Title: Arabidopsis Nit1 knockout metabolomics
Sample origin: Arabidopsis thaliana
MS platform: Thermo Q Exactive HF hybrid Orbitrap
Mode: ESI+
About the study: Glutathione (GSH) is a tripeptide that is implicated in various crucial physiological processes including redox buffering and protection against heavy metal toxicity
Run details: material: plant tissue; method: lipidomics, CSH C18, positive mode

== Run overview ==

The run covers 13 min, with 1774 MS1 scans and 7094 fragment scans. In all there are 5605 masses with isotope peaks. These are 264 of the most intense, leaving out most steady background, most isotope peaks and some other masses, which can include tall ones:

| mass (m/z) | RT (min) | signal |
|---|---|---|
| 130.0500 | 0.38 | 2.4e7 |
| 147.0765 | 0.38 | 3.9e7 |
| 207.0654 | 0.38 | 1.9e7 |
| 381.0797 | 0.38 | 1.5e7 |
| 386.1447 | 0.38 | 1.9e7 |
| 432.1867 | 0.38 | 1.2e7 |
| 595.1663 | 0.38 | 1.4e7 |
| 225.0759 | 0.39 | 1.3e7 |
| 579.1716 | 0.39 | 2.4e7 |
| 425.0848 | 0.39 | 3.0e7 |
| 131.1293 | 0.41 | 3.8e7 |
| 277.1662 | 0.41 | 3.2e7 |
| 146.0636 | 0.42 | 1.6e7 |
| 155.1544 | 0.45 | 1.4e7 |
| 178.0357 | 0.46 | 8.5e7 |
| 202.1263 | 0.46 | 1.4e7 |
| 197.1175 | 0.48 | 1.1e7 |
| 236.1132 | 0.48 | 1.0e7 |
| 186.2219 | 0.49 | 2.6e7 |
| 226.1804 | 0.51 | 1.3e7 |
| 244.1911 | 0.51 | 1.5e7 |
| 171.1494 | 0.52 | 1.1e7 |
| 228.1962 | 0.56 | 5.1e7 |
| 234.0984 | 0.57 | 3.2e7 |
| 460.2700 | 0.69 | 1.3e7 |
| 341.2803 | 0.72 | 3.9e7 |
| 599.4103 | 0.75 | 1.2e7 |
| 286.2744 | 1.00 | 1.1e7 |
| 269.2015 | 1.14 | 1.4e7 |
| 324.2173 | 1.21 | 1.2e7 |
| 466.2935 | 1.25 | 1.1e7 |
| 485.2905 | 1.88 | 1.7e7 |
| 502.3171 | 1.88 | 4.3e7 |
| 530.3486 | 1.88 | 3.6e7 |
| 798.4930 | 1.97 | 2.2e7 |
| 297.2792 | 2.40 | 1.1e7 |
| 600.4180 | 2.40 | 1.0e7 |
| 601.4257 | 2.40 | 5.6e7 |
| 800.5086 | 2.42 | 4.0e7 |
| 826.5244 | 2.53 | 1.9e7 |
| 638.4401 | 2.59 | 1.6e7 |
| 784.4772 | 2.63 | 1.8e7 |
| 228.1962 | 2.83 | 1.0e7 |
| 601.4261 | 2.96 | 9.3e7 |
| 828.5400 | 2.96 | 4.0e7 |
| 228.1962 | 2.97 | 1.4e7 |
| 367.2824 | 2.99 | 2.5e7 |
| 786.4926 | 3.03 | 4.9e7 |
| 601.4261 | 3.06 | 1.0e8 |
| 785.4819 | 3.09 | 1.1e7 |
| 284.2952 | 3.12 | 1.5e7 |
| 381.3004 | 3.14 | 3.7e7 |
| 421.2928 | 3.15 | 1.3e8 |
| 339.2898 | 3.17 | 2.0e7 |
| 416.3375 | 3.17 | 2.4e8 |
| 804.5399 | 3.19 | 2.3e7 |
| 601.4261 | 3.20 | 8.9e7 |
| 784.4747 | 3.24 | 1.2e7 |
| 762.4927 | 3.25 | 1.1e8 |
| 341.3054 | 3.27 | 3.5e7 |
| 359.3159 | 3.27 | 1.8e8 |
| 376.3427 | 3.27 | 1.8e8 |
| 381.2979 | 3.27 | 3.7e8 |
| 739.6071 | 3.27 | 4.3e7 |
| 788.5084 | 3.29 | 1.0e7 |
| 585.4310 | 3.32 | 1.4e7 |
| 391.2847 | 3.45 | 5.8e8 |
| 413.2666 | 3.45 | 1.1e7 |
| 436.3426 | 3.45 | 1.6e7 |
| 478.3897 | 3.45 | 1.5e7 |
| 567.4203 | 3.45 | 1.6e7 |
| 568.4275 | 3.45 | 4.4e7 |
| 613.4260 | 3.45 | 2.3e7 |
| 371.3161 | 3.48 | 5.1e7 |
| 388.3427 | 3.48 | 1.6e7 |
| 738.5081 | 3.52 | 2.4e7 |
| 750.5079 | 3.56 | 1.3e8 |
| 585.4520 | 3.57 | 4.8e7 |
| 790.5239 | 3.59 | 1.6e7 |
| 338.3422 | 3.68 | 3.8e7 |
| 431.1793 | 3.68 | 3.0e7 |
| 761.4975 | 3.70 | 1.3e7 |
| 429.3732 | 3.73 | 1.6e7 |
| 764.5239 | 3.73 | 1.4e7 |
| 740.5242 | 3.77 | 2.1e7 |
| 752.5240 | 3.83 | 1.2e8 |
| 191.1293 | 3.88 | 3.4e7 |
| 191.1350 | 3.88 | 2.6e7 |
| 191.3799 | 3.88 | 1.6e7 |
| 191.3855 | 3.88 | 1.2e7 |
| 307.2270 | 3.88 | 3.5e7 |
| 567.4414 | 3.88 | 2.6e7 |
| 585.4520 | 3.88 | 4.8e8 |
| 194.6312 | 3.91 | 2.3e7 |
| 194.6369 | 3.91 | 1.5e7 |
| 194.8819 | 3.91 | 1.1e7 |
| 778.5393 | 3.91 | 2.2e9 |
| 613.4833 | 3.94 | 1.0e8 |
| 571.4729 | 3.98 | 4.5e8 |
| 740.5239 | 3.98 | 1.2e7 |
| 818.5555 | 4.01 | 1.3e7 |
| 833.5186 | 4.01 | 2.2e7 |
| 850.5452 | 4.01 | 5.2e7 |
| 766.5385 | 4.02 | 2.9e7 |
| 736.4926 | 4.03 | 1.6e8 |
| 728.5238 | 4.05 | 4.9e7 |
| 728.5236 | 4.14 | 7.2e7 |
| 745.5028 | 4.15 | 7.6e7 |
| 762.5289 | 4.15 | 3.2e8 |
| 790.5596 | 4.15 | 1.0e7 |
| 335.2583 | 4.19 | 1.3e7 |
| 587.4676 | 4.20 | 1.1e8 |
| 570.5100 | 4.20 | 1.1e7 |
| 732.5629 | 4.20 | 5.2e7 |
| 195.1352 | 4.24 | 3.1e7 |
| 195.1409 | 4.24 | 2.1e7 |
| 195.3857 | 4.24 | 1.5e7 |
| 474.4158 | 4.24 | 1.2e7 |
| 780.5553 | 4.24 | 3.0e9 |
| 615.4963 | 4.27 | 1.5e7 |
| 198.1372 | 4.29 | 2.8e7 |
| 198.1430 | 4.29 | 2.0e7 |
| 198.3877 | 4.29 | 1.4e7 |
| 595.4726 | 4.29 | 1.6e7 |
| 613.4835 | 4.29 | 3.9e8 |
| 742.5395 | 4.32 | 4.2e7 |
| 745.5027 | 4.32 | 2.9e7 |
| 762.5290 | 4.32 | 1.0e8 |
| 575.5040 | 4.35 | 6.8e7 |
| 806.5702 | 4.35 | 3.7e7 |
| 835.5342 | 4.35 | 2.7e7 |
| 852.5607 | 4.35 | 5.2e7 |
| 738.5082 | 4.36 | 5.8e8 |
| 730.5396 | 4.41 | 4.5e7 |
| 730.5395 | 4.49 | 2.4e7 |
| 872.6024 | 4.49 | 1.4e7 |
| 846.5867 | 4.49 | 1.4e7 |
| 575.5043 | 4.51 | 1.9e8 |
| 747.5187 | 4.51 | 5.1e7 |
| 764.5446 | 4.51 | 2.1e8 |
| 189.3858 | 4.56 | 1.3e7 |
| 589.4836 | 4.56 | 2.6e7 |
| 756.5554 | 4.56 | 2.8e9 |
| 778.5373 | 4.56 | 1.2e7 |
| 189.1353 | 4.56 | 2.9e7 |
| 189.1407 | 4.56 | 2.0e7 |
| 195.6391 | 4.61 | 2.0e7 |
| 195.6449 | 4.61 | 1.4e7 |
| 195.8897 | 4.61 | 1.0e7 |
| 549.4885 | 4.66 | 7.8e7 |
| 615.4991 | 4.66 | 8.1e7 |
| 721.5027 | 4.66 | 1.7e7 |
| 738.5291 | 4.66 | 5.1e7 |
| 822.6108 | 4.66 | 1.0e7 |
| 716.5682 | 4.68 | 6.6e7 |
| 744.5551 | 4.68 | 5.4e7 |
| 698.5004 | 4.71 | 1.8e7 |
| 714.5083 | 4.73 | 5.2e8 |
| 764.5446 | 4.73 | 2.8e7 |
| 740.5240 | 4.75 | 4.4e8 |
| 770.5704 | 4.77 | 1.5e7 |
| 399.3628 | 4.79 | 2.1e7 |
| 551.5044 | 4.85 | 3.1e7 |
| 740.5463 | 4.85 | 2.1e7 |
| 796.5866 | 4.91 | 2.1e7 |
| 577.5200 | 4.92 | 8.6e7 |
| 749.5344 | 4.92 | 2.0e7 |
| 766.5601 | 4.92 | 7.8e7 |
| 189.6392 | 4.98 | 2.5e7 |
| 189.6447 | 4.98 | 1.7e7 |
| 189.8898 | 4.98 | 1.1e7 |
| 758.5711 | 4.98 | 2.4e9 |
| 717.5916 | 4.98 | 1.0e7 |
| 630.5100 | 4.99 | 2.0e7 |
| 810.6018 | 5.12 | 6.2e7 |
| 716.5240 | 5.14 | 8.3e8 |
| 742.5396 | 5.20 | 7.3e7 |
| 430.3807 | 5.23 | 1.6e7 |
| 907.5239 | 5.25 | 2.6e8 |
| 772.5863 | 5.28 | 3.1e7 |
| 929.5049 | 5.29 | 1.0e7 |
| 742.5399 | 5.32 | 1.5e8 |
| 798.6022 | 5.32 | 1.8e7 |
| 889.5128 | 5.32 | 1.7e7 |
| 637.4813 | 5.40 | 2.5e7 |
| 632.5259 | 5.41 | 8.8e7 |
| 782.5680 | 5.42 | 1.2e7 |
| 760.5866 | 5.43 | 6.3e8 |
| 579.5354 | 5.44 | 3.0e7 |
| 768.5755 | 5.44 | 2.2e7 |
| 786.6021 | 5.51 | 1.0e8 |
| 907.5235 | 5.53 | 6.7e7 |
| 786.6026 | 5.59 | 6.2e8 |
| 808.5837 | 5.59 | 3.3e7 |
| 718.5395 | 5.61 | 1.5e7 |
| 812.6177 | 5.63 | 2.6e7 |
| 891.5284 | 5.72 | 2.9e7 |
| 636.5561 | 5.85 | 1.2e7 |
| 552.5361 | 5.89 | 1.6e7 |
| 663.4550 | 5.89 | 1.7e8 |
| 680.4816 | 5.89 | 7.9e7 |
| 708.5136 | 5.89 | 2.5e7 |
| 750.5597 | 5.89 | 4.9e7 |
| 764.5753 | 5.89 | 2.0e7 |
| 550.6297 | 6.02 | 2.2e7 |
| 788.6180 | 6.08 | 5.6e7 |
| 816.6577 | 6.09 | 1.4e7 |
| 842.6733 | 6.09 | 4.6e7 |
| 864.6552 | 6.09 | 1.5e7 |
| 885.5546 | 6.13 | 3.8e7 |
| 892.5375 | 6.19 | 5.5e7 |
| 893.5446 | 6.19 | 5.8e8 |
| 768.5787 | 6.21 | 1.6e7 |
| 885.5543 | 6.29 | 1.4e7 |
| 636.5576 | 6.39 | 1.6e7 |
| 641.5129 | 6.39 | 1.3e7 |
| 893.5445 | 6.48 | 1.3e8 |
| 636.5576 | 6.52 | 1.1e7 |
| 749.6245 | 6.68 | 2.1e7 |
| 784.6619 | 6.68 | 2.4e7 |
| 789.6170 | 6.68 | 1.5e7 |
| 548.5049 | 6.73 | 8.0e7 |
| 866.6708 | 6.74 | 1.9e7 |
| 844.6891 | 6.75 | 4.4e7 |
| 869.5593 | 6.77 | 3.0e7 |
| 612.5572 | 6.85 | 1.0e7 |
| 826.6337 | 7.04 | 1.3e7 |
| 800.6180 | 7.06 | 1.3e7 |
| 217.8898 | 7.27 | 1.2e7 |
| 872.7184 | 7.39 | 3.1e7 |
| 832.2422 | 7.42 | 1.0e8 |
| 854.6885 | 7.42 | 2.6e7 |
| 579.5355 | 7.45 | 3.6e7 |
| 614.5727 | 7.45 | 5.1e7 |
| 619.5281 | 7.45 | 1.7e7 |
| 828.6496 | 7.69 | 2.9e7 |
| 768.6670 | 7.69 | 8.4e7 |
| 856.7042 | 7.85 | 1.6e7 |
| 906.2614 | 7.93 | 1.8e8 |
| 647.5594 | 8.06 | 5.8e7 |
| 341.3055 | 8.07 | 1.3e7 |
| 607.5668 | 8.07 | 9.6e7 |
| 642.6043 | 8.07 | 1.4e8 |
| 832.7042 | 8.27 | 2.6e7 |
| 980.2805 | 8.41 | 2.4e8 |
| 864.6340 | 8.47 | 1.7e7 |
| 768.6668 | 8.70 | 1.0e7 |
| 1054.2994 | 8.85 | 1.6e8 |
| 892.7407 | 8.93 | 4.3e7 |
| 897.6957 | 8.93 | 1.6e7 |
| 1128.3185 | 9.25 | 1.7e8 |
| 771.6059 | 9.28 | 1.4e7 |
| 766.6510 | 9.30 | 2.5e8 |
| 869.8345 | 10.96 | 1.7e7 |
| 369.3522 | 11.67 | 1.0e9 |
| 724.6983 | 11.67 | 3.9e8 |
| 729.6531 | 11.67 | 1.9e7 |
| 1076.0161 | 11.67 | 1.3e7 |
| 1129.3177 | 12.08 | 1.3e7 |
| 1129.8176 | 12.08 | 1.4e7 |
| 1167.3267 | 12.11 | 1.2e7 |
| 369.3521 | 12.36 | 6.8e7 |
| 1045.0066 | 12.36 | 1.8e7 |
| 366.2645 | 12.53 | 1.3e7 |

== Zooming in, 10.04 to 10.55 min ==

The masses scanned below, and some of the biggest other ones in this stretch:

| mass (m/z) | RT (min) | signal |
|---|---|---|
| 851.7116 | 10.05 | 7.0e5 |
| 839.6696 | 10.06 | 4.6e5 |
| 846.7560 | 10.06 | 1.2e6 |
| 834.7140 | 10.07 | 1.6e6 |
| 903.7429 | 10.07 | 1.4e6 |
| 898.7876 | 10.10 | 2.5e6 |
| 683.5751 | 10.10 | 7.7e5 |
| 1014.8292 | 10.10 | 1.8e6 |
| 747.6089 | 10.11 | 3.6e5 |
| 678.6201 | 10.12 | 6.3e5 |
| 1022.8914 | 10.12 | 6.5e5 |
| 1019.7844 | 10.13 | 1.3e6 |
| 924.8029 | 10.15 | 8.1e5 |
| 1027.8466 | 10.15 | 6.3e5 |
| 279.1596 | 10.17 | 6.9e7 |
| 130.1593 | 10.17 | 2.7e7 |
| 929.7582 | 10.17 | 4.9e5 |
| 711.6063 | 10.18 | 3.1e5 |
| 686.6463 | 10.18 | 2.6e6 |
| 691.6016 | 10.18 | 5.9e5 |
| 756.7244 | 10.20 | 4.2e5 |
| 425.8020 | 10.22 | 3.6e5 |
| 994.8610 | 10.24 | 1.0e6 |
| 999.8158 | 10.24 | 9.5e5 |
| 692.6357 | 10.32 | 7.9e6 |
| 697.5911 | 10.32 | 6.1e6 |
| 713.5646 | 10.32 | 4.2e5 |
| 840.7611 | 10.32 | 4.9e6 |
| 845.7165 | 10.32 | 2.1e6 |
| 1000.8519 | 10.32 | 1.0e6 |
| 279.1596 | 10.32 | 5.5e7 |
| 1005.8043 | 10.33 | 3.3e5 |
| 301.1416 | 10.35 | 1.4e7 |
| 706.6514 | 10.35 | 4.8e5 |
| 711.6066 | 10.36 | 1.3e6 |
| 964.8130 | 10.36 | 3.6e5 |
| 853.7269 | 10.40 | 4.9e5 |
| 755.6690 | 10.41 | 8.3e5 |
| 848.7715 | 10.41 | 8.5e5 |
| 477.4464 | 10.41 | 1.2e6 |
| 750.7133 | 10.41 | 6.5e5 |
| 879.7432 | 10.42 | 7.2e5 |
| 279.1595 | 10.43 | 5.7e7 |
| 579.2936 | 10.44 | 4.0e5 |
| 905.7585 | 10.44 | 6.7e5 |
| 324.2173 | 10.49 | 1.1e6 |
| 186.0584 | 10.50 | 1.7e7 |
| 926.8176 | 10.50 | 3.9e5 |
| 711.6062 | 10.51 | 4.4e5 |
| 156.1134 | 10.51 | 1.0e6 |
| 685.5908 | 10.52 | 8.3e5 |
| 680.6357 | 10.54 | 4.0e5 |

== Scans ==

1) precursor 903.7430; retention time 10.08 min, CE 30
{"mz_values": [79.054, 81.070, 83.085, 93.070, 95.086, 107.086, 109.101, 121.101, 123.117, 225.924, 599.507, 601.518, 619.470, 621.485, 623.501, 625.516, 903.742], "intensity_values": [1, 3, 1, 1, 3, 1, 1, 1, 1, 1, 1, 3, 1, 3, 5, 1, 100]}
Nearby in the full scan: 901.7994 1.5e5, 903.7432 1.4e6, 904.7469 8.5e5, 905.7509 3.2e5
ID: Assigned product ions: 623.501 C39H68NaO4+, 81.070 C6H9+. C57H100NaO6+; most likely C57H100O6 as [M+Na]+. No structure assigned. (p = 0.97) Likely class: Glycerolipids.

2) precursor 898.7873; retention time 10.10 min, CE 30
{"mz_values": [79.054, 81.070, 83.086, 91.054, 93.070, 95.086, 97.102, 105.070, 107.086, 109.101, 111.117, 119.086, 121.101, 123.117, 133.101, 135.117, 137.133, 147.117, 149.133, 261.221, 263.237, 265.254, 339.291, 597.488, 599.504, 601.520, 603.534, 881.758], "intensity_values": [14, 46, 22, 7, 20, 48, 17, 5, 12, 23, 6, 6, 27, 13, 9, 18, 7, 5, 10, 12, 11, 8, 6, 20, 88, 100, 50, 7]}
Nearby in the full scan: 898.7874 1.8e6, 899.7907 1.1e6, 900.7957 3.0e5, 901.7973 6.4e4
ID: Elutes with scan 1, and the two masses fit one molecule, C57H100O6, as [M+Na]+ there and [M+NH4]+ here. [M+NH4]+ of TG 54:5, C57H100O6 (rule-based lipid annotation).

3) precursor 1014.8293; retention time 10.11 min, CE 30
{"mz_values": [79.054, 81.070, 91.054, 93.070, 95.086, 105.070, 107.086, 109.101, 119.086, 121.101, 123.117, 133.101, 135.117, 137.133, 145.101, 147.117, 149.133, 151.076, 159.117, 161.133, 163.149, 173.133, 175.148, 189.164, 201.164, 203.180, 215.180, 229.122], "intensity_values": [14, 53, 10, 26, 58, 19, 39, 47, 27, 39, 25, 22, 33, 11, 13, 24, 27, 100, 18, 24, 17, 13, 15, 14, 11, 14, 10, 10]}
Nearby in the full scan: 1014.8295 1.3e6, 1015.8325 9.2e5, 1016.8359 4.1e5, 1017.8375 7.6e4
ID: Small ions: 151.076 C9H11O2+, 109.101 C8H13+, 107.086 C8H11+, 95.086 C7H11+, 81.070 C6H9+. No formula scored well. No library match.

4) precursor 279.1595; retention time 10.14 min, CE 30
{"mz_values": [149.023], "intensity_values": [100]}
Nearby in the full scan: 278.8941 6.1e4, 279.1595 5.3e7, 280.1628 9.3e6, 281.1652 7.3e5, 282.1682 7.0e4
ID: Tentatively Dibutyl phthalate, CCCCOC(=O)c1ccccc1C(=O)OCCCC or a related isomer (C16H22O4, [M+H]+). (p = 0.61). Likely class: Benzene and substituted derivatives.
Chance of each structure for C16H22O4 [M+H]+:
- Dibutyl phthalate, CCCCOC(=O)c1ccccc1C(=O)OCCCC: 0.47
- Diisobutyl phthalate, CC(C)COC(=O)c1ccccc1C(=O)OCC(C)C: 0.06
- Octyl hydrogen phthalate, CCCCCCCCOC(=O)c1ccccc1C(=O)O: 0.05
- not listed: 0.42

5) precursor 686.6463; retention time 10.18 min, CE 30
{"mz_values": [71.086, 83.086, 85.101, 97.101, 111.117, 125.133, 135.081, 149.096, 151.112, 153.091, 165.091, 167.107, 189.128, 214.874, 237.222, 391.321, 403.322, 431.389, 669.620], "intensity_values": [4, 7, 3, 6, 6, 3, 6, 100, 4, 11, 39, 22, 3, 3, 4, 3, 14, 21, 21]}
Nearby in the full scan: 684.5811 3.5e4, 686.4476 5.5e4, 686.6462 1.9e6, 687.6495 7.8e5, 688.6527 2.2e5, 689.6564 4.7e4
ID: Mass differences fit NH3 to 669.620. Fragments: 167.107 C10H15O2+, 165.091 C10H13O2+, 149.096 C10H13O+. Tentatively CCCCCCCCCCCCCCCC(=O)Oc1c(C)c(C)c2c(c1C)CCC(C)(CCCC(C)CCCC(C)CCCC(C)C)O2 or a related isomer (C45H80O3, [M+NH4]+). (p = 0.68) Likely class: Prenol lipids.

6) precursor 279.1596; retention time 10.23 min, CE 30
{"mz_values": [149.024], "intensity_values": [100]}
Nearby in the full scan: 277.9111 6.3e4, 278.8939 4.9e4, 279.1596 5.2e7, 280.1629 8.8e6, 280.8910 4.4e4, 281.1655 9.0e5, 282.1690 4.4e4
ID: Tentatively Dibutyl phthalate, CCCCOC(=O)c1ccccc1C(=O)OCCCC or a related isomer (C16H22O4, [M+H]+). (p = 0.61). Likely class: Benzene and substituted derivatives.
Chance of each structure for C16H22O4 [M+H]+:
- Dibutyl phthalate, CCCCOC(=O)c1ccccc1C(=O)OCCCC: 0.47
- Octyl hydrogen phthalate, CCCCCCCCOC(=O)c1ccccc1C(=O)O: 0.05
- Diisobutyl phthalate, CC(C)COC(=O)c1ccccc1C(=O)OCC(C)C: 0.05
- not listed: 0.43

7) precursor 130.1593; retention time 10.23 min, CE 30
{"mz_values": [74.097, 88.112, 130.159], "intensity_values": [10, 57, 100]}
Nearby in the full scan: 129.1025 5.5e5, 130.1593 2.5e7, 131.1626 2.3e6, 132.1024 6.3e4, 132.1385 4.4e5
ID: Mass differences fit C3H6 to 88.112, C4H8 to 74.097. Peaks explained: 88.112 C5H14N+, 74.097 C4H12N+. Ion formula C8H20N+; adduct and structure open. (p = 1.00) Likely class: Organonitrogen compounds.

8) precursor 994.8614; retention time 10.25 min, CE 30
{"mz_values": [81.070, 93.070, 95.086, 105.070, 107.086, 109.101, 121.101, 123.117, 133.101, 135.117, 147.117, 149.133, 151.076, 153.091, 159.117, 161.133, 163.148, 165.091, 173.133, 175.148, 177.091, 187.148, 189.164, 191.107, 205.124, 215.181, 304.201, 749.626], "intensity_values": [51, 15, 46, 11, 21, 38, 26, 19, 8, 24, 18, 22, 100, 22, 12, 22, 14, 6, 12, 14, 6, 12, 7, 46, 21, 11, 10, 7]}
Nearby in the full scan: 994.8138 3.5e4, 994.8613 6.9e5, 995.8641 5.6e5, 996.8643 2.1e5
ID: Small ions: 151.076 C9H11O2+, 121.101 C9H13+, 109.101 C8H13+, 95.086 C7H11+, 81.070 C6H9+. No formula scored well. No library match.

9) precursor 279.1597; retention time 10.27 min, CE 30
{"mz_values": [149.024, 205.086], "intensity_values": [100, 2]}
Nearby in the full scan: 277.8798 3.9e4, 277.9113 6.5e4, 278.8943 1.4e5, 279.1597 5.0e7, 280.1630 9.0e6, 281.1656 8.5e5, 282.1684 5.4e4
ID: Tentatively Dibutyl phthalate, CCCCOC(=O)c1ccccc1C(=O)OCCCC or a related isomer (C16H22O4, [M+H]+). (p = 0.62). Likely class: Benzene and substituted derivatives.
Chance of each structure for C16H22O4 [M+H]+:
- Dibutyl phthalate, CCCCOC(=O)c1ccccc1C(=O)OCCCC: 0.48
- Diisobutyl phthalate, CC(C)COC(=O)c1ccccc1C(=O)OCC(C)C: 0.07
- Octyl hydrogen phthalate, CCCCCCCCOC(=O)c1ccccc1C(=O)O: 0.06
- Butyl isobutyl phthalate, CCCCOC(=O)c1ccccc1C(=O)OCC(C)C: 0.03
- not listed: 0.36

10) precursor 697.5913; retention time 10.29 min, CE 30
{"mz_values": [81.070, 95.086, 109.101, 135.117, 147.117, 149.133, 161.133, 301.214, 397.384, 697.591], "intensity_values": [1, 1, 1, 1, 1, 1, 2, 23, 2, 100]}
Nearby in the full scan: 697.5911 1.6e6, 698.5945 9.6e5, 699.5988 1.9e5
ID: Assigned product ions: 397.384 C29H49+, 301.214 C18H30NaO2+, 161.133 C12H17+, 147.117 C11H15+, 109.101 C8H13+, 95.086 C7H11+. C47H78NaO2+; most likely C47H78O2 as [M+Na]+. No structure assigned. (p = 0.77) Likely class: Steroids and steroid derivatives.

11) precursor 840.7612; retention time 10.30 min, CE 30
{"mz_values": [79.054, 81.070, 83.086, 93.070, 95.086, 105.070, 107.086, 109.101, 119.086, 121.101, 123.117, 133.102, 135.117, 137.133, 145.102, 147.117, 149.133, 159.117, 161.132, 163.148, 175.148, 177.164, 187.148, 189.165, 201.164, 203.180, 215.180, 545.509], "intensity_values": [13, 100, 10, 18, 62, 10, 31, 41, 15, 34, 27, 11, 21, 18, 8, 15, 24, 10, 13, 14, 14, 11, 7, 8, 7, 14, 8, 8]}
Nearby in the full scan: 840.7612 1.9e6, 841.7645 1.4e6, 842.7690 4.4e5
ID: Peaks explained: 123.117 C9H15+, 121.101 C9H13+, 109.101 C8H13+, 107.086 C8H11+, 95.086 C7H11+, 81.070 C6H9+. C58H98NO2+; most likely C58H94O2 as [M+NH4]+. No structure assigned. (p = 0.72)

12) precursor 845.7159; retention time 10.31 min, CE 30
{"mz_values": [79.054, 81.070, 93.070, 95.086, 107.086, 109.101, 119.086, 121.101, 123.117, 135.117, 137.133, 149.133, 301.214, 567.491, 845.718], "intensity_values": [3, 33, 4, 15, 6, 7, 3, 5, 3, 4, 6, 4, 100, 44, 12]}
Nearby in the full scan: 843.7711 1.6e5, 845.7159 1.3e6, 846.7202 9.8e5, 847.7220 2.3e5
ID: Appears at about the same time as scan 11, and together they fit one molecule, C58H94O2, as [M+NH4]+ there and [M+Na]+ here. So this ion is probably C58H94NaO2+.

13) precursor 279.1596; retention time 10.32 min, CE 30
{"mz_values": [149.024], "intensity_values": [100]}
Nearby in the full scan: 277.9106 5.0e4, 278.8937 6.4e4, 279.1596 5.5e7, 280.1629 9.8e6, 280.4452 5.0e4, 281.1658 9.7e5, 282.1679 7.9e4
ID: Tentatively Dibutyl phthalate, CCCCOC(=O)c1ccccc1C(=O)OCCCC or a related isomer (C16H22O4, [M+H]+). (p = 0.61). Likely class: Benzene and substituted derivatives.
Chance of each structure for C16H22O4 [M+H]+:
- Dibutyl phthalate, CCCCOC(=O)c1ccccc1C(=O)OCCCC: 0.47
- Diisobutyl phthalate, CC(C)COC(=O)c1ccccc1C(=O)OCC(C)C: 0.06
- Octyl hydrogen phthalate, CCCCCCCCOC(=O)c1ccccc1C(=O)O: 0.05
- not listed: 0.42

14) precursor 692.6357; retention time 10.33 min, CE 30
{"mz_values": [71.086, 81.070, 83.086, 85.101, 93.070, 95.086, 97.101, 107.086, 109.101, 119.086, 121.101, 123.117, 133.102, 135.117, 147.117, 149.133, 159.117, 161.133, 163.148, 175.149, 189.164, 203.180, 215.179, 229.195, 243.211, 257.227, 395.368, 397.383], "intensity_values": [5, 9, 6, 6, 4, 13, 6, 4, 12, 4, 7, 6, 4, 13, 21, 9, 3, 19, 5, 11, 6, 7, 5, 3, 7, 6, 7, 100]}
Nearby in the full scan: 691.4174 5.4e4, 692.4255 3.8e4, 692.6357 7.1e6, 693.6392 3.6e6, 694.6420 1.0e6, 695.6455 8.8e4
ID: Elutes with scan 10, and together they fit one molecule, C47H78O2, as [M+Na]+ there and [M+NH4]+ here. The ion is then C47H82NO2+.
Chance of each structure for C47H78O2 [M+NH4]+:
- CCCCCC=CCC=CCC=CCCCCC(=O)OC1CCC2(C)C(=CCC3C2CCC2(C)C(C(C)CCC(CC)C(C)C)CCC32)C1: 0.48
- not listed: 0.52

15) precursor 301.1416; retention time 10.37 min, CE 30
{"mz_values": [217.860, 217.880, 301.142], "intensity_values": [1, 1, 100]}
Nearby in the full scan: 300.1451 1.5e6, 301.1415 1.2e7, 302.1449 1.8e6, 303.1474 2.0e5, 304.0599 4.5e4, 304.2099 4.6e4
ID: Ion formula C16H22NaO4+; adduct and structure open. This scan alone may not settle the call.

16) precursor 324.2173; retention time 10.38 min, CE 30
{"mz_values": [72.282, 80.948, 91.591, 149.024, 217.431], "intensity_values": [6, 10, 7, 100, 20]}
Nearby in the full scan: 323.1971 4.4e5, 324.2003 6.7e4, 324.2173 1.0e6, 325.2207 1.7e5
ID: Tentative composition C18H30NO4+. (p = 0.68) Likely class: Benzene and substituted derivatives.

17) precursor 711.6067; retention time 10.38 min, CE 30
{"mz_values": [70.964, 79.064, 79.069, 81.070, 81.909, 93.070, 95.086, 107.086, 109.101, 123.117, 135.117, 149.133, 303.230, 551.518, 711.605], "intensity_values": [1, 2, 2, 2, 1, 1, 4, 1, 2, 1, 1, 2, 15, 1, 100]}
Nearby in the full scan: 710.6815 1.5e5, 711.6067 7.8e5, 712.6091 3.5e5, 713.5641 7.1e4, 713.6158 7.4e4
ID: C48H80NaO2+; most likely C48H80O2 as [M+Na]+. No structure assigned. (p = 0.85) Likely class: Steroids and steroid derivatives. Another ion of the same compound would help confirm this.

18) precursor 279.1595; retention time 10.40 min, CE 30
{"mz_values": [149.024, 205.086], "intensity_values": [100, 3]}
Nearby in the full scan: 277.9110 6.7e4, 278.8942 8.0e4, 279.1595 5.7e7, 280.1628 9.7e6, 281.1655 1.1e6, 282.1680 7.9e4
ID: Tentatively Dibutyl phthalate, CCCCOC(=O)c1ccccc1C(=O)OCCCC or a related isomer (C16H22O4, [M+H]+). (p = 0.63). Likely class: Benzene and substituted derivatives.
Chance of each structure for C16H22O4 [M+H]+:
- Dibutyl phthalate, CCCCOC(=O)c1ccccc1C(=O)OCCCC: 0.48
- Diisobutyl phthalate, CC(C)COC(=O)c1ccccc1C(=O)OCC(C)C: 0.07
- Octyl hydrogen phthalate, CCCCCCCCOC(=O)c1ccccc1C(=O)O: 0.06
- Butyl isobutyl phthalate, CCCCOC(=O)c1ccccc1C(=O)OCC(C)C: 0.03
- not listed: 0.36

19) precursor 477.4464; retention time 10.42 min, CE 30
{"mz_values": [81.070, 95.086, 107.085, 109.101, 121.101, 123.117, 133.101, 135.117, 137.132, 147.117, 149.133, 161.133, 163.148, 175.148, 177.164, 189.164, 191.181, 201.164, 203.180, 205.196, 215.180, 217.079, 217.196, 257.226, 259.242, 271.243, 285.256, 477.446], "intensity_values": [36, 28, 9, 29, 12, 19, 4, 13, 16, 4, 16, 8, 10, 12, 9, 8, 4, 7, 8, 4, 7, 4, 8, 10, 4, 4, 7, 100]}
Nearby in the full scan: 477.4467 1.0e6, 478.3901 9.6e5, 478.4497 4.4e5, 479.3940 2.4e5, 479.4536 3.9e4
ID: Assigned product ions: 123.117 C9H15+, 109.101 C8H13+, 95.086 C7H11+, 81.070 C6H9+. Level 4: C35H57+.

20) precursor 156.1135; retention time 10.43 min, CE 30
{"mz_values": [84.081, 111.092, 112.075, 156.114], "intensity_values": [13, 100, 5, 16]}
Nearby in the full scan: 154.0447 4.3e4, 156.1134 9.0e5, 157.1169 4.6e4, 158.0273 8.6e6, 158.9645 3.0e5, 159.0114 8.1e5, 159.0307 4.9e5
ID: Mass differences fit CH3NO to 111.092. Peaks explained: 112.075 C6H10NO+, 111.092 C6H11N2+, 84.081 C5H10N+. C7H14N3O+; most likely C7H13N3O as [M+H]+. No structure assigned. (p = 0.71) Likely class: Carboxylic acids and derivatives.

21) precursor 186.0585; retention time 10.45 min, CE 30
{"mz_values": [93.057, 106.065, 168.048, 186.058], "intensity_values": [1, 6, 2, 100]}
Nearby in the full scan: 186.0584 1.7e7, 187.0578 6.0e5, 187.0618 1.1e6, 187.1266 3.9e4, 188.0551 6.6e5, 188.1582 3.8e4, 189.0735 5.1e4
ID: Mass differences fit H2O to 168.048. Tentative composition C8H12NO2S+. The call may need more than this one scan. (p = 0.82)

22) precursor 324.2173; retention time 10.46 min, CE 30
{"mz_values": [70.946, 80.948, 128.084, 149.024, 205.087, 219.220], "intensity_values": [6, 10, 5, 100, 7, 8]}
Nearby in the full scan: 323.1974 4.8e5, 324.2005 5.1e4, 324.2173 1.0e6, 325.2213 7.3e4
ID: C18H30NO4+; most likely C18H26O4 as [M+NH4]+. No structure assigned. (p = 0.97). Likely class: Benzene and substituted derivatives.
Chance of each structure for C18H26O4 [M+NH4]+:
- 1-O-butyl 2-O-hexyl benzene-1,2-dicarboxylate, CCCCCCOC(=O)c1ccccc1C(=O)OCCCC: 0.12
- not listed: 0.88

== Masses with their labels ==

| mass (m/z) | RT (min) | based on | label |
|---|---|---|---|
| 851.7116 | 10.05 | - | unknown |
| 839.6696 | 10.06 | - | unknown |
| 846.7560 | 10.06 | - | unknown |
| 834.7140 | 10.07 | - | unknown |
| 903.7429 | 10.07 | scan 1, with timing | probably [M+Na]+ of the molecule that gives 898.7876 (TG 54:5) |
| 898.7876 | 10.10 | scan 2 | TG 54:5, C57H100O6 [M+NH4]+ |
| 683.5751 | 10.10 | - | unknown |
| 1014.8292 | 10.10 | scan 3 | unknown |
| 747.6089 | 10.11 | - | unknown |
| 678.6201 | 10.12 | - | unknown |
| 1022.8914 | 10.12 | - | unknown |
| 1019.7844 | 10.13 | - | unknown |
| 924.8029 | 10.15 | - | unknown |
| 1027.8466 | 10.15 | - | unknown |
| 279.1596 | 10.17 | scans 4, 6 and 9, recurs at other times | tentatively Dibutyl phthalate or an isomer, C16H22O4 [M+H]+, usually a lab contaminant (perhaps background, or a peak's tail) |
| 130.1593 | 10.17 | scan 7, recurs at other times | C8H20N+ (perhaps background, or a peak's tail) |
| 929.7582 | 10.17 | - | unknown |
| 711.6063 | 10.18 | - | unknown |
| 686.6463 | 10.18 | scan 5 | tentatively CCCCCCCCCCCCCCCC(=O)Oc1c(C)c(C)c2c(c1C)CCC(C)(CCCC(C)CCCC(C)CCCC(C)C)O2 or an isomer, C45H80O3 [M+NH4]+ |
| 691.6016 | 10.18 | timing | probably [M+Na]+ of the molecule that gives 686.6463 (C45H80O3) |
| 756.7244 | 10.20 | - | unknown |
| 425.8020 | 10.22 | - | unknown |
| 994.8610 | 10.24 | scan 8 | unknown |
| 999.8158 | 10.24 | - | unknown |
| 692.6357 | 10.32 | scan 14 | probably C47H78O2 [M+NH4]+ |
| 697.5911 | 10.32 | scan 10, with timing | probably [M+Na]+ of the molecule that gives 692.6357 (C47H78O2) |
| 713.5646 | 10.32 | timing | probably [M+K]+ of the molecule that gives 692.6357 (C47H78O2) |
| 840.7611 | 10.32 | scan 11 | probably C58H94O2 [M+NH4]+ |
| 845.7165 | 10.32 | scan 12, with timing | probably [M+Na]+ of the molecule that gives 840.7611 (C58H94O2) |
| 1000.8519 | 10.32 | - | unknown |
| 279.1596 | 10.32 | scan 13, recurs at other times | tentatively Dibutyl phthalate or an isomer, C16H22O4 [M+H]+, usually a lab contaminant (perhaps background, or a peak's tail) |
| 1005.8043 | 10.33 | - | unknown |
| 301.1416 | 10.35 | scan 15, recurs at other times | probably C16H22NaO4+ (perhaps background, or a peak's tail) |
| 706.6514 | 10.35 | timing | probably [M+NH4]+ of the molecule that gives 711.6066 (C48H80O2) |
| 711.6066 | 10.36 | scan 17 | probably C48H80O2 [M+Na]+ |
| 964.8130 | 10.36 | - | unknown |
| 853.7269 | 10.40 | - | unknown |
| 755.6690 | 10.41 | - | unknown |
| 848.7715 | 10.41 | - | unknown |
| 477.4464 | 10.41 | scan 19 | C35H57+ |
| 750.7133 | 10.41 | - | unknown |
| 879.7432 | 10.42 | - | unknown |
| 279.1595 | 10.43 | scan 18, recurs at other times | tentatively Dibutyl phthalate or an isomer, C16H22O4 [M+H]+, usually a lab contaminant (perhaps background, or a peak's tail) |
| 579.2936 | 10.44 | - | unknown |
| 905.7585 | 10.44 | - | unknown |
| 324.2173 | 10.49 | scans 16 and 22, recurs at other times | probably C18H26O4 [M+NH4]+ (perhaps background, or a peak's tail) |
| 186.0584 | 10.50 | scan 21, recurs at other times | tentatively C8H12NO2S+ (perhaps background, or a peak's tail) |
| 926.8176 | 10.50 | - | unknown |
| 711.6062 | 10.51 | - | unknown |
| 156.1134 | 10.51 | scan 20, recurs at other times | probably C7H13N3O [M+H]+ (perhaps background, or a peak's tail) |
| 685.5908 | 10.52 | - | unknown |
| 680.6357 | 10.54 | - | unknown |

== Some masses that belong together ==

- At 10.10 min, 2 masses probably come from one molecule, TG 54:5 (C57H100O6): 898.7876 [M+NH4]+ and 903.7429 [M+Na]+.
- At 10.18 min, 2 masses probably come from one molecule, tentatively CCCCCCCCCCCCCCCC(=O)Oc1c(C)c(C)c2c(c1C)CCC(C)(CCCC(C)CCCC(C)CCCC(C)C)O2 or an isomer (C45H80O3): 686.6463 [M+NH4]+ and 691.6016 [M+Na]+.
- At 10.32 min, 3 masses probably come from one molecule, C47H78O2: 692.6357 [M+NH4]+, 697.5911 [M+Na]+ and 713.5646 [M+K]+.
- At 10.32 min, 2 masses probably come from one molecule, C58H94O2: 840.7611 [M+NH4]+ and 845.7165 [M+Na]+.
- At 10.36 min, 2 masses probably come from one molecule, C48H80O2: 711.6066 [M+Na]+ and 706.6514 [M+NH4]+.